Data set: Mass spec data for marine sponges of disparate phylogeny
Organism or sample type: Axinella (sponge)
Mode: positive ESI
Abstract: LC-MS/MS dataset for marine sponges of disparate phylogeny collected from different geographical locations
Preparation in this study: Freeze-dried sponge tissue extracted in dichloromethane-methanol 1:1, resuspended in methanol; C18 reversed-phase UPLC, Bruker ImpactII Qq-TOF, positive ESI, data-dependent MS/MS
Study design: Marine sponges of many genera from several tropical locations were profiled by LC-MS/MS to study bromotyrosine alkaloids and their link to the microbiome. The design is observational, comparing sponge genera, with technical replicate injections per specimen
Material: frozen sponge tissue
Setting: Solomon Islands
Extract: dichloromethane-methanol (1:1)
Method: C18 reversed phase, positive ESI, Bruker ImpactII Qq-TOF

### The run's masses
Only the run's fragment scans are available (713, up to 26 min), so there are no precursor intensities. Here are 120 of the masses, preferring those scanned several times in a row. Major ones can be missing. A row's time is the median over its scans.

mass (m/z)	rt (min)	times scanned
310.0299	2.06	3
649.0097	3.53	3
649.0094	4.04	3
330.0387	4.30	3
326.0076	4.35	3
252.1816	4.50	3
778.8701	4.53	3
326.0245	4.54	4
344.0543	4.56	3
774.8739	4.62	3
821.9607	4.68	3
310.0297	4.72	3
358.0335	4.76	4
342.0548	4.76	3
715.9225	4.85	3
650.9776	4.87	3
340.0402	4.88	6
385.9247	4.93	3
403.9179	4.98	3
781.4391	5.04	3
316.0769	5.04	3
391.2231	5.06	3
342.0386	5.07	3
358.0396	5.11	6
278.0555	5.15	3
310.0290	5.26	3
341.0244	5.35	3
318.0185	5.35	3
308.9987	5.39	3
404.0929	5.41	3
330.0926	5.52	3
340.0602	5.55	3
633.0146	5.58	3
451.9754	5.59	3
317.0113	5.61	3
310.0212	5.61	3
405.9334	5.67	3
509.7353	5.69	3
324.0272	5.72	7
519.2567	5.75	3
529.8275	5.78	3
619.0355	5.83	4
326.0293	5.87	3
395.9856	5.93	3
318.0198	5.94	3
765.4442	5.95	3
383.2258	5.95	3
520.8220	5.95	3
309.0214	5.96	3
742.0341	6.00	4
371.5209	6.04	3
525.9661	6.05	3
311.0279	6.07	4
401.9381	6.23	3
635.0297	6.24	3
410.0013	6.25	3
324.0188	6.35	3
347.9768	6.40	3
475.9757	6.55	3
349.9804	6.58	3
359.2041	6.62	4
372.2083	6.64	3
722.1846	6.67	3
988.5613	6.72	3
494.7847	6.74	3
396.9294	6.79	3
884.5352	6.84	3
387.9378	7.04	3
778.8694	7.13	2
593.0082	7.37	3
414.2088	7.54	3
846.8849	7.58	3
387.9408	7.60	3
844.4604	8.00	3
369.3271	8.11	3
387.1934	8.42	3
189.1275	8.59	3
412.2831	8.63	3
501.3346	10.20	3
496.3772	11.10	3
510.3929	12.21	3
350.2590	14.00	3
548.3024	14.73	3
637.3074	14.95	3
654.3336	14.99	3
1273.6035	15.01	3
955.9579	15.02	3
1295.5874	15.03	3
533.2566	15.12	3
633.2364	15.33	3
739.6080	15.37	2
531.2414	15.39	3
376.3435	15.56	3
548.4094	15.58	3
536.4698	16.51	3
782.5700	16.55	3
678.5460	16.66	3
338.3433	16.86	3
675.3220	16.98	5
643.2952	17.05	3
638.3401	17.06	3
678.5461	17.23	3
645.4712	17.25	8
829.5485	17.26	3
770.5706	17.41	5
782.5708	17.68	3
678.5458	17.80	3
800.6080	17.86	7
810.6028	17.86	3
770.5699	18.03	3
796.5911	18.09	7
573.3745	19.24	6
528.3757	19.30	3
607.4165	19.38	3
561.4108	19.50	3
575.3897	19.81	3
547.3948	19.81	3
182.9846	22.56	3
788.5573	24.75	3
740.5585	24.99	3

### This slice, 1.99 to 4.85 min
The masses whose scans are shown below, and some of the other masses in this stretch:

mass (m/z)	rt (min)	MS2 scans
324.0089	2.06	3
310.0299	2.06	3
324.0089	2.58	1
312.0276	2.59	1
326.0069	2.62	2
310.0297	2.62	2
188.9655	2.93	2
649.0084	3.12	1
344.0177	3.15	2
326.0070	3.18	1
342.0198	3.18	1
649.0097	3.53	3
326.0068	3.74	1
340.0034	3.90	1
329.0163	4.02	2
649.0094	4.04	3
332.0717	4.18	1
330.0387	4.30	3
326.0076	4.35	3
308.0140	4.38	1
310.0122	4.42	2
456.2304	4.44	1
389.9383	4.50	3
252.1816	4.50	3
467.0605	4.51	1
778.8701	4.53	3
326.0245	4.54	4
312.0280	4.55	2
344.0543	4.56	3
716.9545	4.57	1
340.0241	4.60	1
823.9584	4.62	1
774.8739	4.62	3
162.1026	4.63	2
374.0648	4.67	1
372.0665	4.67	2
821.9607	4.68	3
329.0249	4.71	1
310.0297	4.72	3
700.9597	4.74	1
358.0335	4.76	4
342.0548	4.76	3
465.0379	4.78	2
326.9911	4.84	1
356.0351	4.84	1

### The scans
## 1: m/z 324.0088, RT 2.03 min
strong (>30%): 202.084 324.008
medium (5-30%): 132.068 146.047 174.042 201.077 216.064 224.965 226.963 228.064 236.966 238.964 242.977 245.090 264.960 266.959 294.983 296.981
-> Ion C11H11BrN5O2+, likely [M+H]+ of C11H10BrN5O2; structure open. Confidence 0.99.
Candidates for C11H10BrN5O2 [M+H]+, with the chance of each: Nc1nc(O)c(C2=CCNC(=O)c3[nH]c(Br)cc32)[nH]1 (0.07); Nc1nc(O)c(C2=CCNC(=O)c3[nH]cc(Br)c32)[nH]1 (0.07); none of these (0.86)
Peak assignments: m/z 324.008 C11H11BrN5O2+ precursor; m/z 294.983 C10H8BrN4O2+ loss of CH3N; m/z 264.960 C10H6BrN2O2+ loss of CH5N3; m/z 242.977 C8H8BrN2O2+ loss of C3H3N3; m/z 236.966 C9H6BrN2O+ loss of C2H5N3O; m/z 224.965 C8H6BrN2O+ loss of C3H5N3O; m/z 201.077 C10H9N4O+; m/z 174.042 C7H4N5O+; m/z 146.047 C6H4N5+

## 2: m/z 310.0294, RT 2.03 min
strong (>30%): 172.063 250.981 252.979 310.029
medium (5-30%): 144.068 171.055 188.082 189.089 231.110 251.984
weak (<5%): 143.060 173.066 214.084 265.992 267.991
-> Ion C11H13BrN5O+, likely [M+H]+ of C11H12BrN5O; structure open. Confidence 0.98.
Candidates for C11H12BrN5O [M+H]+, with the chance of each: Monobromoisophakellin, NC1=NC23CCCN2C(=O)c2[nH]cc(Br)c2C3N1 (0.18); monobromophakellin, NC1=NC23CCCN2C(=O)c2cc(Br)cn2C3N1 (0.09); NC1=NC2n3c(Br)ccc3C(=O)N3CCCC23N1 (0.07); NC1=NC2c3cc(Br)[nH]c3C(=O)N3CCCC23N1 (in silico) (0.03); none of these (0.63)
Peak assignments: m/z 310.029 C11H13BrN5O+ precursor; m/z 265.992 C10H9BrN3O+ loss of CH4N2; m/z 250.981 C10H8BrN2O+ loss of CH5N3; m/z 188.082 C10H10N3O+; m/z 172.063 C8H6N5+; m/z 171.055 C10H7N2O+

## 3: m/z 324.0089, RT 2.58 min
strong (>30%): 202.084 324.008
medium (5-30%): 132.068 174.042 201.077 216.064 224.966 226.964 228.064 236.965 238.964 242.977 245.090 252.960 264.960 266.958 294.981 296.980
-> Ion C11H11BrN5O2+, likely [M+H]+ of C11H10BrN5O2; structure open. Confidence 0.99.
Candidates for C11H10BrN5O2 [M+H]+, with the chance of each: Nc1nc(O)c(C2=CCNC(=O)c3[nH]c(Br)cc32)[nH]1 (0.07); Nc1nc(O)c(C2=CCNC(=O)c3[nH]cc(Br)c32)[nH]1 (0.07); none of these (0.86)
Peak assignments: m/z 324.008 C11H11BrN5O2+ precursor; m/z 294.981 C10H8BrN4O2+ loss of CH3N; m/z 264.960 C10H6BrN2O2+ loss of CH5N3; m/z 252.960 C9H6BrN2O2+ loss of C2H5N3; m/z 242.977 C8H8BrN2O2+ loss of C3H3N3; m/z 236.965 C9H6BrN2O+ loss of C2H5N3O; m/z 224.966 C8H6BrN2O+ loss of C3H5N3O; m/z 201.077 C10H9N4O+; m/z 174.042 C7H4N5O+

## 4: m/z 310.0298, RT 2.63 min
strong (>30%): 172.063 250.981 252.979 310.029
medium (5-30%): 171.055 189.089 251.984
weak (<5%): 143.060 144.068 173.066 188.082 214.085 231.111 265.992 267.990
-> Ion C11H13BrN5O+, likely [M+H]+ of C11H12BrN5O; structure open. Confidence 0.98.
Candidates for C11H12BrN5O [M+H]+, with the chance of each: Monobromoisophakellin, NC1=NC23CCCN2C(=O)c2[nH]cc(Br)c2C3N1 (0.18); monobromophakellin, NC1=NC23CCCN2C(=O)c2cc(Br)cn2C3N1 (0.09); NC1=NC2n3c(Br)ccc3C(=O)N3CCCC23N1 (0.07); NC1=NC2c3cc(Br)[nH]c3C(=O)N3CCCC23N1 (in silico) (0.03); none of these (0.63)
Peak assignments: m/z 310.029 C11H13BrN5O+ precursor; m/z 265.992 C10H9BrN3O+ loss of CH4N2; m/z 250.981 C10H8BrN2O+ loss of CH5N3; m/z 188.082 C10H10N3O+; m/z 172.063 C8H6N5+; m/z 171.055 C10H7N2O+

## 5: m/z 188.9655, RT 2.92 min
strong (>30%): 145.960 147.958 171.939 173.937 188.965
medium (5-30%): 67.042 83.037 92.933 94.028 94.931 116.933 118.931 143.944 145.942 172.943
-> Ion C5H6BrN2O+, likely [M+H]+ of C5H5BrN2O; structure open. Confidence 0.99.
Candidates for C5H5BrN2O [M+H]+, with the chance of each: 4-bromo-1h-pyrrole-2-carboxamide, NC(=O)c1cc(Br)c[nH]1 (0.18); 5-bromo-1H-pyrrole-2-carboxamide, NC(=O)c1ccc(Br)[nH]1 (0.14); 4-bromo-1H-pyrrole-3-carboxamide, NC(=O)c1c[nH]cc1Br (0.09); none of these (0.59)
Peak assignments: m/z 188.965 C5H6BrN2O+ precursor; m/z 171.939 C5H3BrNO+ loss of NH3; m/z 145.960 C4H5BrN+ loss of HNCO; m/z 143.944 C4H3BrN+ loss of CH3NO; m/z 116.933 C3H2Br+ loss of C2H4N2O; m/z 94.028 C5H4NO+ loss of H2BrN; m/z 92.933 CH2Br+ loss of C4H4N2O

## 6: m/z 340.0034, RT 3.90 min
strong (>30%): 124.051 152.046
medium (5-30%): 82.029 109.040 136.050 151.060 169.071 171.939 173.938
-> Ion C11H11BrN5O3+, likely [M+H]+ of C11H10BrN5O3; structure open. Confidence 0.89.
Peak assignments: m/z 171.939 C5H3BrNO+; m/z 169.071 C6H9N4O2+; m/z 152.046 C6H6N3O2+; m/z 151.060 C6H7N4O+; m/z 136.050 C6H6N3O+; m/z 124.051 C5H6N3O+; m/z 109.040 C5H5N2O+; m/z 82.029 C4H4NO+

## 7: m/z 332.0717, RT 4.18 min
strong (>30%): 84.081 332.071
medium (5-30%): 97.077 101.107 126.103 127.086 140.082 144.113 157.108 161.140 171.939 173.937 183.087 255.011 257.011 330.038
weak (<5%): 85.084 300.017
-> Small ions: 101.107 C5H13N2+, 97.077 C5H9N2+, 84.081 C5H10N+. Commonly read as 84.081 (lysine or pipecolate immonium), though other structures fit.

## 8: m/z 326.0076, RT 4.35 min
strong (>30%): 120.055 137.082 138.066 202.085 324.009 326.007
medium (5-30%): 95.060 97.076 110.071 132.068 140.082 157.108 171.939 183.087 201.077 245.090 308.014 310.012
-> Small ions: 97.076 C5H9N2+, 95.060 C5H7N2+.

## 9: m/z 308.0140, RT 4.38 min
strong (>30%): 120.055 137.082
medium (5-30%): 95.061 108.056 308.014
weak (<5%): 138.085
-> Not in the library, but it fragments like a known compound (Nc1nc(C2CCNC(=O)c3[nH]c(Br)cc32)c(O)[nH]1) offset by -18.0106 = -H2O. 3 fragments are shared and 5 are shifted. That gives C11H11BrN5O+. Most simply water lost: an anhydro form, or an in-source dehydration ion of the same compound, position undetermined. The formula is firmer than the structure.
Peak assignments: m/z 308.014 C11H11BrN5O+ precursor; m/z 137.082 C6H9N4+; m/z 120.055 C6H6N3+; m/z 108.056 C5H6N3+

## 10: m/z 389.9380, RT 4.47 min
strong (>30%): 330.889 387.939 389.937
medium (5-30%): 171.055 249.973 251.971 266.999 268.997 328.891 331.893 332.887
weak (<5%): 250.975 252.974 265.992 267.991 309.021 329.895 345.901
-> Likely inorganic or metal-containing ion. Confidence 0.80.

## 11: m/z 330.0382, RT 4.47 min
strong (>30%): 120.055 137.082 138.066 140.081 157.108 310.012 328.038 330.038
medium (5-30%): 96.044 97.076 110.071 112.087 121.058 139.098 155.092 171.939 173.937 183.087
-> Unknown.

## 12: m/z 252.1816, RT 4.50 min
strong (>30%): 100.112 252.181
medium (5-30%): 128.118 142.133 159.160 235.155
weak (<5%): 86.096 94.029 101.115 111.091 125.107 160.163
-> Ion C12H22N5O+, likely [M+H]+ of C12H21N5O; structure open. Confidence 0.91.
Candidates for C12H21N5O [M+H]+, with the chance of each: CN(CCCCCN=C(N)N)C(=O)c1ccc[nH]1 (in silico) (0.09); CN(CCCCN(C)C(=O)c1ccc[nH]1)C(=N)N (in silico) (0.03); none of these (0.88)
Peak assignments: m/z 252.181 C12H22N5O+ precursor; m/z 235.155 C12H19N4O+ loss of NH3; m/z 159.160 C7H19N4+ loss of C5H3NO; m/z 142.133 C7H16N3+; m/z 128.118 C6H14N3+; m/z 111.091 C6H11N2+; m/z 100.112 C6H14N+; m/z 94.029 C5H4NO+; m/z 86.096 C5H12N+

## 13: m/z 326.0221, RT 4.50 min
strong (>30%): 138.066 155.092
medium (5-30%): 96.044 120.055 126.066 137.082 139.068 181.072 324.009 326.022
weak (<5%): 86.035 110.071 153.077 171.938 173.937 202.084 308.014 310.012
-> Ion C11H13BrN5O2+, likely [M+H]+ of C11H12BrN5O2; structure open. Confidence 0.97.
Candidates for C11H12BrN5O2 [M+H]+, with the chance of each: Nc1nc(O)c(C2CCNC(=O)c3[nH]c(Br)cc32)[nH]1 (0.27); N=C1NC(=O)C(=CCCNC(=O)c2cc(Br)c[nH]2)N1 (0.21); none of these (0.52)
Peak assignments: m/z 326.022 C11H13BrN5O2+ precursor; m/z 308.014 C11H11BrN5O+ loss of H2O; m/z 181.072 C7H9N4O2+; m/z 155.092 C6H11N4O+; m/z 138.066 C6H8N3O+; m/z 137.082 C6H9N4+; m/z 126.066 C5H8N3O+; m/z 120.055 C6H6N3+; m/z 110.071 C5H8N3+; m/z 96.044 C5H6NO+

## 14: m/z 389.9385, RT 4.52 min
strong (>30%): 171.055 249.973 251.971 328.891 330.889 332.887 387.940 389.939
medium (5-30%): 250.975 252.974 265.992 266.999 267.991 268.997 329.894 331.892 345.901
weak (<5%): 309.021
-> Likely inorganic or metal-containing ion. Confidence 0.80.

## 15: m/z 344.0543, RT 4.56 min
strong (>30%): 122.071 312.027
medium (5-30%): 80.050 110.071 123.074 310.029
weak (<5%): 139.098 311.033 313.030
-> Mass differences fit CH4O to 312.027. Small ions: 80.050 C5H6N+.

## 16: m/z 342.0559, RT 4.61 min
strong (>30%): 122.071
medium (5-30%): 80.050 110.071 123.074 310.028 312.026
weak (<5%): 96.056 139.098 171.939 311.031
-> Mass differences fit CH4O to 310.028. Small ions: 80.050 C5H6N+.

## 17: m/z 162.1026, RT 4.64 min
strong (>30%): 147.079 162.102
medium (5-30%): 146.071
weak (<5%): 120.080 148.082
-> Ion C9H12N3+, likely [M+H]+ of C9H11N3; structure open. Confidence 0.95.
Candidates for C9H11N3 [M+H]+, with the chance of each: 5,6-dimethyl-1H-benzimidazol-2-amine, Cc1cc2nc(N)[nH]c2cc1C (0.13); none of these (0.87)
Peak assignments: m/z 162.102 C9H12N3+ precursor; m/z 146.071 C8H8N3+ loss of CH4; m/z 120.080 C8H10N+ loss of CH2N2

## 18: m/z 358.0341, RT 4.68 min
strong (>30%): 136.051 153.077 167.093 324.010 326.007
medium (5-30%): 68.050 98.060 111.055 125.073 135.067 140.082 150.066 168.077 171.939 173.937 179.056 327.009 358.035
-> Mass differences fit CH4O to 326.007. Small ions: 68.050 C4H6N+.

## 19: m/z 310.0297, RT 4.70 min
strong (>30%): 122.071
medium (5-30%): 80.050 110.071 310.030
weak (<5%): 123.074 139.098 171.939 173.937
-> [M+H]+ of N-[3-(2-amino-1H-imidazol-5-yl)prop-2-enyl]-4-bromo-1H-pyrrole-2-carboxamide (C11H12BrN5O); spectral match. Nc1nc(C=CCNC(=O)c2cc(Br)c[nH]2)c[nH]1.
Peak assignments: m/z 310.030 C11H13BrN5O+ precursor; m/z 171.939 C5H3BrNO+; m/z 139.098 C6H11N4+; m/z 122.071 C6H8N3+; m/z 110.071 C5H8N3+; m/z 80.050 C5H6N+

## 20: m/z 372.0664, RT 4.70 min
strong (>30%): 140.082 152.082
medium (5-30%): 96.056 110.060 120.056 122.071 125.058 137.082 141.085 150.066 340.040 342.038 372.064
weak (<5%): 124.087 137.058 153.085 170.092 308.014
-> Ion C13H19BrN5O3+, likely [M+H]+ of C13H18BrN5O3; structure open. Confidence 0.91.
Peak assignments: m/z 372.064 C13H19BrN5O3+ precursor; m/z 340.040 C12H15BrN5O2+ loss of CH4O; m/z 308.014 C11H11BrN5O+; m/z 152.082 C7H10N3O+; m/z 150.066 C7H8N3O+; m/z 140.082 C6H10N3O+; m/z 137.082 C6H9N4+; m/z 122.071 C6H8N3+; m/z 120.056 C6H6N3+; m/z 110.060 C6H8NO+; m/z 96.056 C4H6N3+

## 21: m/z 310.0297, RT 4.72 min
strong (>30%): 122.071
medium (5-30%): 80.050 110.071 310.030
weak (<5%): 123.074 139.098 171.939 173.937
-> N-[3-(2-amino-1H-imidazol-5-yl)prop-2-enyl]-4-bromo-1H-pyrrole-2-carboxamide, C11H12BrN5O, [M+H]+, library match (level 2). SMILES Nc1nc(C=CCNC(=O)c2cc(Br)c[nH]2)c[nH]1.
Peak assignments: m/z 310.030 C11H13BrN5O+ precursor; m/z 171.939 C5H3BrNO+; m/z 139.098 C6H11N4+; m/z 122.071 C6H8N3+; m/z 110.071 C5H8N3+; m/z 80.050 C5H6N+

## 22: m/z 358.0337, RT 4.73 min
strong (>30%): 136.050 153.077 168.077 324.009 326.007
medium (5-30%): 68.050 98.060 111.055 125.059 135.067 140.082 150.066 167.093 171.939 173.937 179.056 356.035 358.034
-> Mass differences fit CH4O to 326.007. Small ions: 111.055 C5H7N2O+, 68.050 C4H6N+.

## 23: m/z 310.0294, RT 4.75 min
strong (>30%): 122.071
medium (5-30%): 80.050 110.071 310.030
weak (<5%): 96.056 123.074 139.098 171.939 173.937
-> [M+H]+, C11H12BrN5O, Nc1nc(C=CCNC(=O)c2cc(Br)c[nH]2)c[nH]1, N-[3-(2-amino-1H-imidazol-5-yl)prop-2-enyl]-4-bromo-1H-pyrrole-2-carboxamide [level 2].
Peak assignments: m/z 310.030 C11H13BrN5O+ precursor; m/z 171.939 C5H3BrNO+; m/z 139.098 C6H11N4+; m/z 122.071 C6H8N3+; m/z 110.071 C5H8N3+; m/z 96.056 C4H6N3+; m/z 80.050 C5H6N+

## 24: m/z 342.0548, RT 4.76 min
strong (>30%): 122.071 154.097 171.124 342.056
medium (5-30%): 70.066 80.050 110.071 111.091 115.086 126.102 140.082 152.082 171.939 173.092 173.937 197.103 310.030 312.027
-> Ion formula probably C12H17BrN5O2+. This scan alone may not settle the call. Confidence 0.57.
Peak assignments: m/z 342.056 C12H17BrN5O2+ precursor; m/z 310.030 C11H13BrN5O+ loss of CH4O; m/z 197.103 C8H13N4O2+; m/z 171.939 C5H3BrNO+; m/z 171.124 C7H15N4O+; m/z 154.097 C7H12N3O+; m/z 152.082 C7H10N3O+; m/z 140.082 C6H10N3O+; m/z 126.102 C6H12N3+; m/z 122.071 C6H8N3+; m/z 115.086 C5H11N2O+; m/z 111.091 C6H11N2+; m/z 110.071 C5H8N3+; m/z 80.050 C5H6N+; m/z 70.066 C4H8N+

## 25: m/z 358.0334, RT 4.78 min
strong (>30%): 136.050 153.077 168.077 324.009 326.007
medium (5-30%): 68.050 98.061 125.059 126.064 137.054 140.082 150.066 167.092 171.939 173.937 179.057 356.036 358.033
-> Mass differences fit CH4O to 326.007. Small ions: 68.050 C4H6N+.

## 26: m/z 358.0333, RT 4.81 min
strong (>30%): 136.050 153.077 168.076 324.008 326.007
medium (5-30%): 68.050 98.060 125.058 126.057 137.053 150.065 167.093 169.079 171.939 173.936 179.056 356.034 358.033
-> Ion formula probably C12H15BrN5O3+. The selected precursor is its M+2 isotope peak. Confidence 0.59.

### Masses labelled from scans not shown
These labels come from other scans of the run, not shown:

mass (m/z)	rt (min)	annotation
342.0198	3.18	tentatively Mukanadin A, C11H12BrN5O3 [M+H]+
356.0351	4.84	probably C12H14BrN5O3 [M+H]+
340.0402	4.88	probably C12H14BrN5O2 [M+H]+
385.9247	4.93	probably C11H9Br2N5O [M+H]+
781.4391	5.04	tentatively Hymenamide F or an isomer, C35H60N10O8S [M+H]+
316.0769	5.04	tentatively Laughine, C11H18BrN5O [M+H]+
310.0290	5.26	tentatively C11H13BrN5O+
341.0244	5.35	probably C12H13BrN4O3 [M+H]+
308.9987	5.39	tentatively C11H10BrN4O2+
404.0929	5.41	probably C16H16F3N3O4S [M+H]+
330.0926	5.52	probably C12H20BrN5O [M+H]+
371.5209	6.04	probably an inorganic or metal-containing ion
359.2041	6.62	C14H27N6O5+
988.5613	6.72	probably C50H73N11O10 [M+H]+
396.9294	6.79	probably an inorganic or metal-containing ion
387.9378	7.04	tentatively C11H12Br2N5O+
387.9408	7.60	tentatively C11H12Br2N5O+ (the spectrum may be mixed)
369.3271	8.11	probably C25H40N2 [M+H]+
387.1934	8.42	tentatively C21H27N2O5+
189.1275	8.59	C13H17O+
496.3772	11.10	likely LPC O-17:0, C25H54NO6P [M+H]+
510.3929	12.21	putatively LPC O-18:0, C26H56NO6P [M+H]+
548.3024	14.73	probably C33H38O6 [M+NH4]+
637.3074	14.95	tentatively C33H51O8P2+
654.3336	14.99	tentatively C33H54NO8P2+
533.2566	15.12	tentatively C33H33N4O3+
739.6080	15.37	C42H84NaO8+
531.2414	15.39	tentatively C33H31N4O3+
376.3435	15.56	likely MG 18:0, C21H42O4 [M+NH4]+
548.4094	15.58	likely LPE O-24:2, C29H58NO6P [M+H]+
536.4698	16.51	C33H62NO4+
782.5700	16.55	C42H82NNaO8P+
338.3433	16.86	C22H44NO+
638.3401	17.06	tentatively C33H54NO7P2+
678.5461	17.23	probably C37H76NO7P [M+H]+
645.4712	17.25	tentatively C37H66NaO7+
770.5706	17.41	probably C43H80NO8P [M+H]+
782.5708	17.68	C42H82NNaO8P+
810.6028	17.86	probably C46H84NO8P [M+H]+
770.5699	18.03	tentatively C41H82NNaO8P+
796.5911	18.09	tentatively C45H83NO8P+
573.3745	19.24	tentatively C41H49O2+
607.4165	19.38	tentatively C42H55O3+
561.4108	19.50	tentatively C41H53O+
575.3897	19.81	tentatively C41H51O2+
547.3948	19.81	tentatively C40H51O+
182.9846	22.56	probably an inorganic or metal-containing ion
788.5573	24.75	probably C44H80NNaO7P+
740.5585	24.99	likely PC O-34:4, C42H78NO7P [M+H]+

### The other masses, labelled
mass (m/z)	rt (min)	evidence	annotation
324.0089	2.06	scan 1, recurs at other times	probably C11H10BrN5O2 [M+H]+ (perhaps background, or a peak's tail)
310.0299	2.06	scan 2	probably C11H12BrN5O [M+H]+
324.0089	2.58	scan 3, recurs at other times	probably C11H10BrN5O2 [M+H]+ (perhaps background, or a peak's tail)
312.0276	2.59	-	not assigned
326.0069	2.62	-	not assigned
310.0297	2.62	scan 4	probably C11H12BrN5O [M+H]+
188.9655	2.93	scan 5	probably C5H5BrN2O [M+H]+
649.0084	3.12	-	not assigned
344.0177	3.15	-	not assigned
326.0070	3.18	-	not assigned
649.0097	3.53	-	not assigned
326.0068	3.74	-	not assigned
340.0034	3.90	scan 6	probably C11H10BrN5O3 [M+H]+
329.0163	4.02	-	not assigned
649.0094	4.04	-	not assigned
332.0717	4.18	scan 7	not assigned
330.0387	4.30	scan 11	not assigned
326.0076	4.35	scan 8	not assigned
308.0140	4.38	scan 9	C11H11BrN5O+
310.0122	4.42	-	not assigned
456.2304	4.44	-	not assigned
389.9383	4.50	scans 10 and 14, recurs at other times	probably an inorganic or metal-containing ion (perhaps background, or a peak's tail)
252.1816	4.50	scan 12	probably C12H21N5O [M+H]+
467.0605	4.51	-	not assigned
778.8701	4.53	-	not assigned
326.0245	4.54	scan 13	probably C11H12BrN5O2 [M+H]+
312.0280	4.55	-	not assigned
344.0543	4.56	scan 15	not assigned
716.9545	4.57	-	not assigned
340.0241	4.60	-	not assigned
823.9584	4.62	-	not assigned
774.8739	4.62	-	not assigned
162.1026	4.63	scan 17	probably C9H11N3 [M+H]+
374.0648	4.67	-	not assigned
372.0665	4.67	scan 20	probably C13H18BrN5O3 [M+H]+
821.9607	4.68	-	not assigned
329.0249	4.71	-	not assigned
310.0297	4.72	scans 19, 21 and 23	putatively N-[3-(2-amino-1H-imidazol-5-yl)prop-2-enyl]-4-bromo-1H-pyrrole-2-carboxamide, C11H12BrN5O [M+H]+
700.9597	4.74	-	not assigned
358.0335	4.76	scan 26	perhaps an isotope peak of C12H15BrN5O3+
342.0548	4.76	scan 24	tentatively C12H17BrN5O2+
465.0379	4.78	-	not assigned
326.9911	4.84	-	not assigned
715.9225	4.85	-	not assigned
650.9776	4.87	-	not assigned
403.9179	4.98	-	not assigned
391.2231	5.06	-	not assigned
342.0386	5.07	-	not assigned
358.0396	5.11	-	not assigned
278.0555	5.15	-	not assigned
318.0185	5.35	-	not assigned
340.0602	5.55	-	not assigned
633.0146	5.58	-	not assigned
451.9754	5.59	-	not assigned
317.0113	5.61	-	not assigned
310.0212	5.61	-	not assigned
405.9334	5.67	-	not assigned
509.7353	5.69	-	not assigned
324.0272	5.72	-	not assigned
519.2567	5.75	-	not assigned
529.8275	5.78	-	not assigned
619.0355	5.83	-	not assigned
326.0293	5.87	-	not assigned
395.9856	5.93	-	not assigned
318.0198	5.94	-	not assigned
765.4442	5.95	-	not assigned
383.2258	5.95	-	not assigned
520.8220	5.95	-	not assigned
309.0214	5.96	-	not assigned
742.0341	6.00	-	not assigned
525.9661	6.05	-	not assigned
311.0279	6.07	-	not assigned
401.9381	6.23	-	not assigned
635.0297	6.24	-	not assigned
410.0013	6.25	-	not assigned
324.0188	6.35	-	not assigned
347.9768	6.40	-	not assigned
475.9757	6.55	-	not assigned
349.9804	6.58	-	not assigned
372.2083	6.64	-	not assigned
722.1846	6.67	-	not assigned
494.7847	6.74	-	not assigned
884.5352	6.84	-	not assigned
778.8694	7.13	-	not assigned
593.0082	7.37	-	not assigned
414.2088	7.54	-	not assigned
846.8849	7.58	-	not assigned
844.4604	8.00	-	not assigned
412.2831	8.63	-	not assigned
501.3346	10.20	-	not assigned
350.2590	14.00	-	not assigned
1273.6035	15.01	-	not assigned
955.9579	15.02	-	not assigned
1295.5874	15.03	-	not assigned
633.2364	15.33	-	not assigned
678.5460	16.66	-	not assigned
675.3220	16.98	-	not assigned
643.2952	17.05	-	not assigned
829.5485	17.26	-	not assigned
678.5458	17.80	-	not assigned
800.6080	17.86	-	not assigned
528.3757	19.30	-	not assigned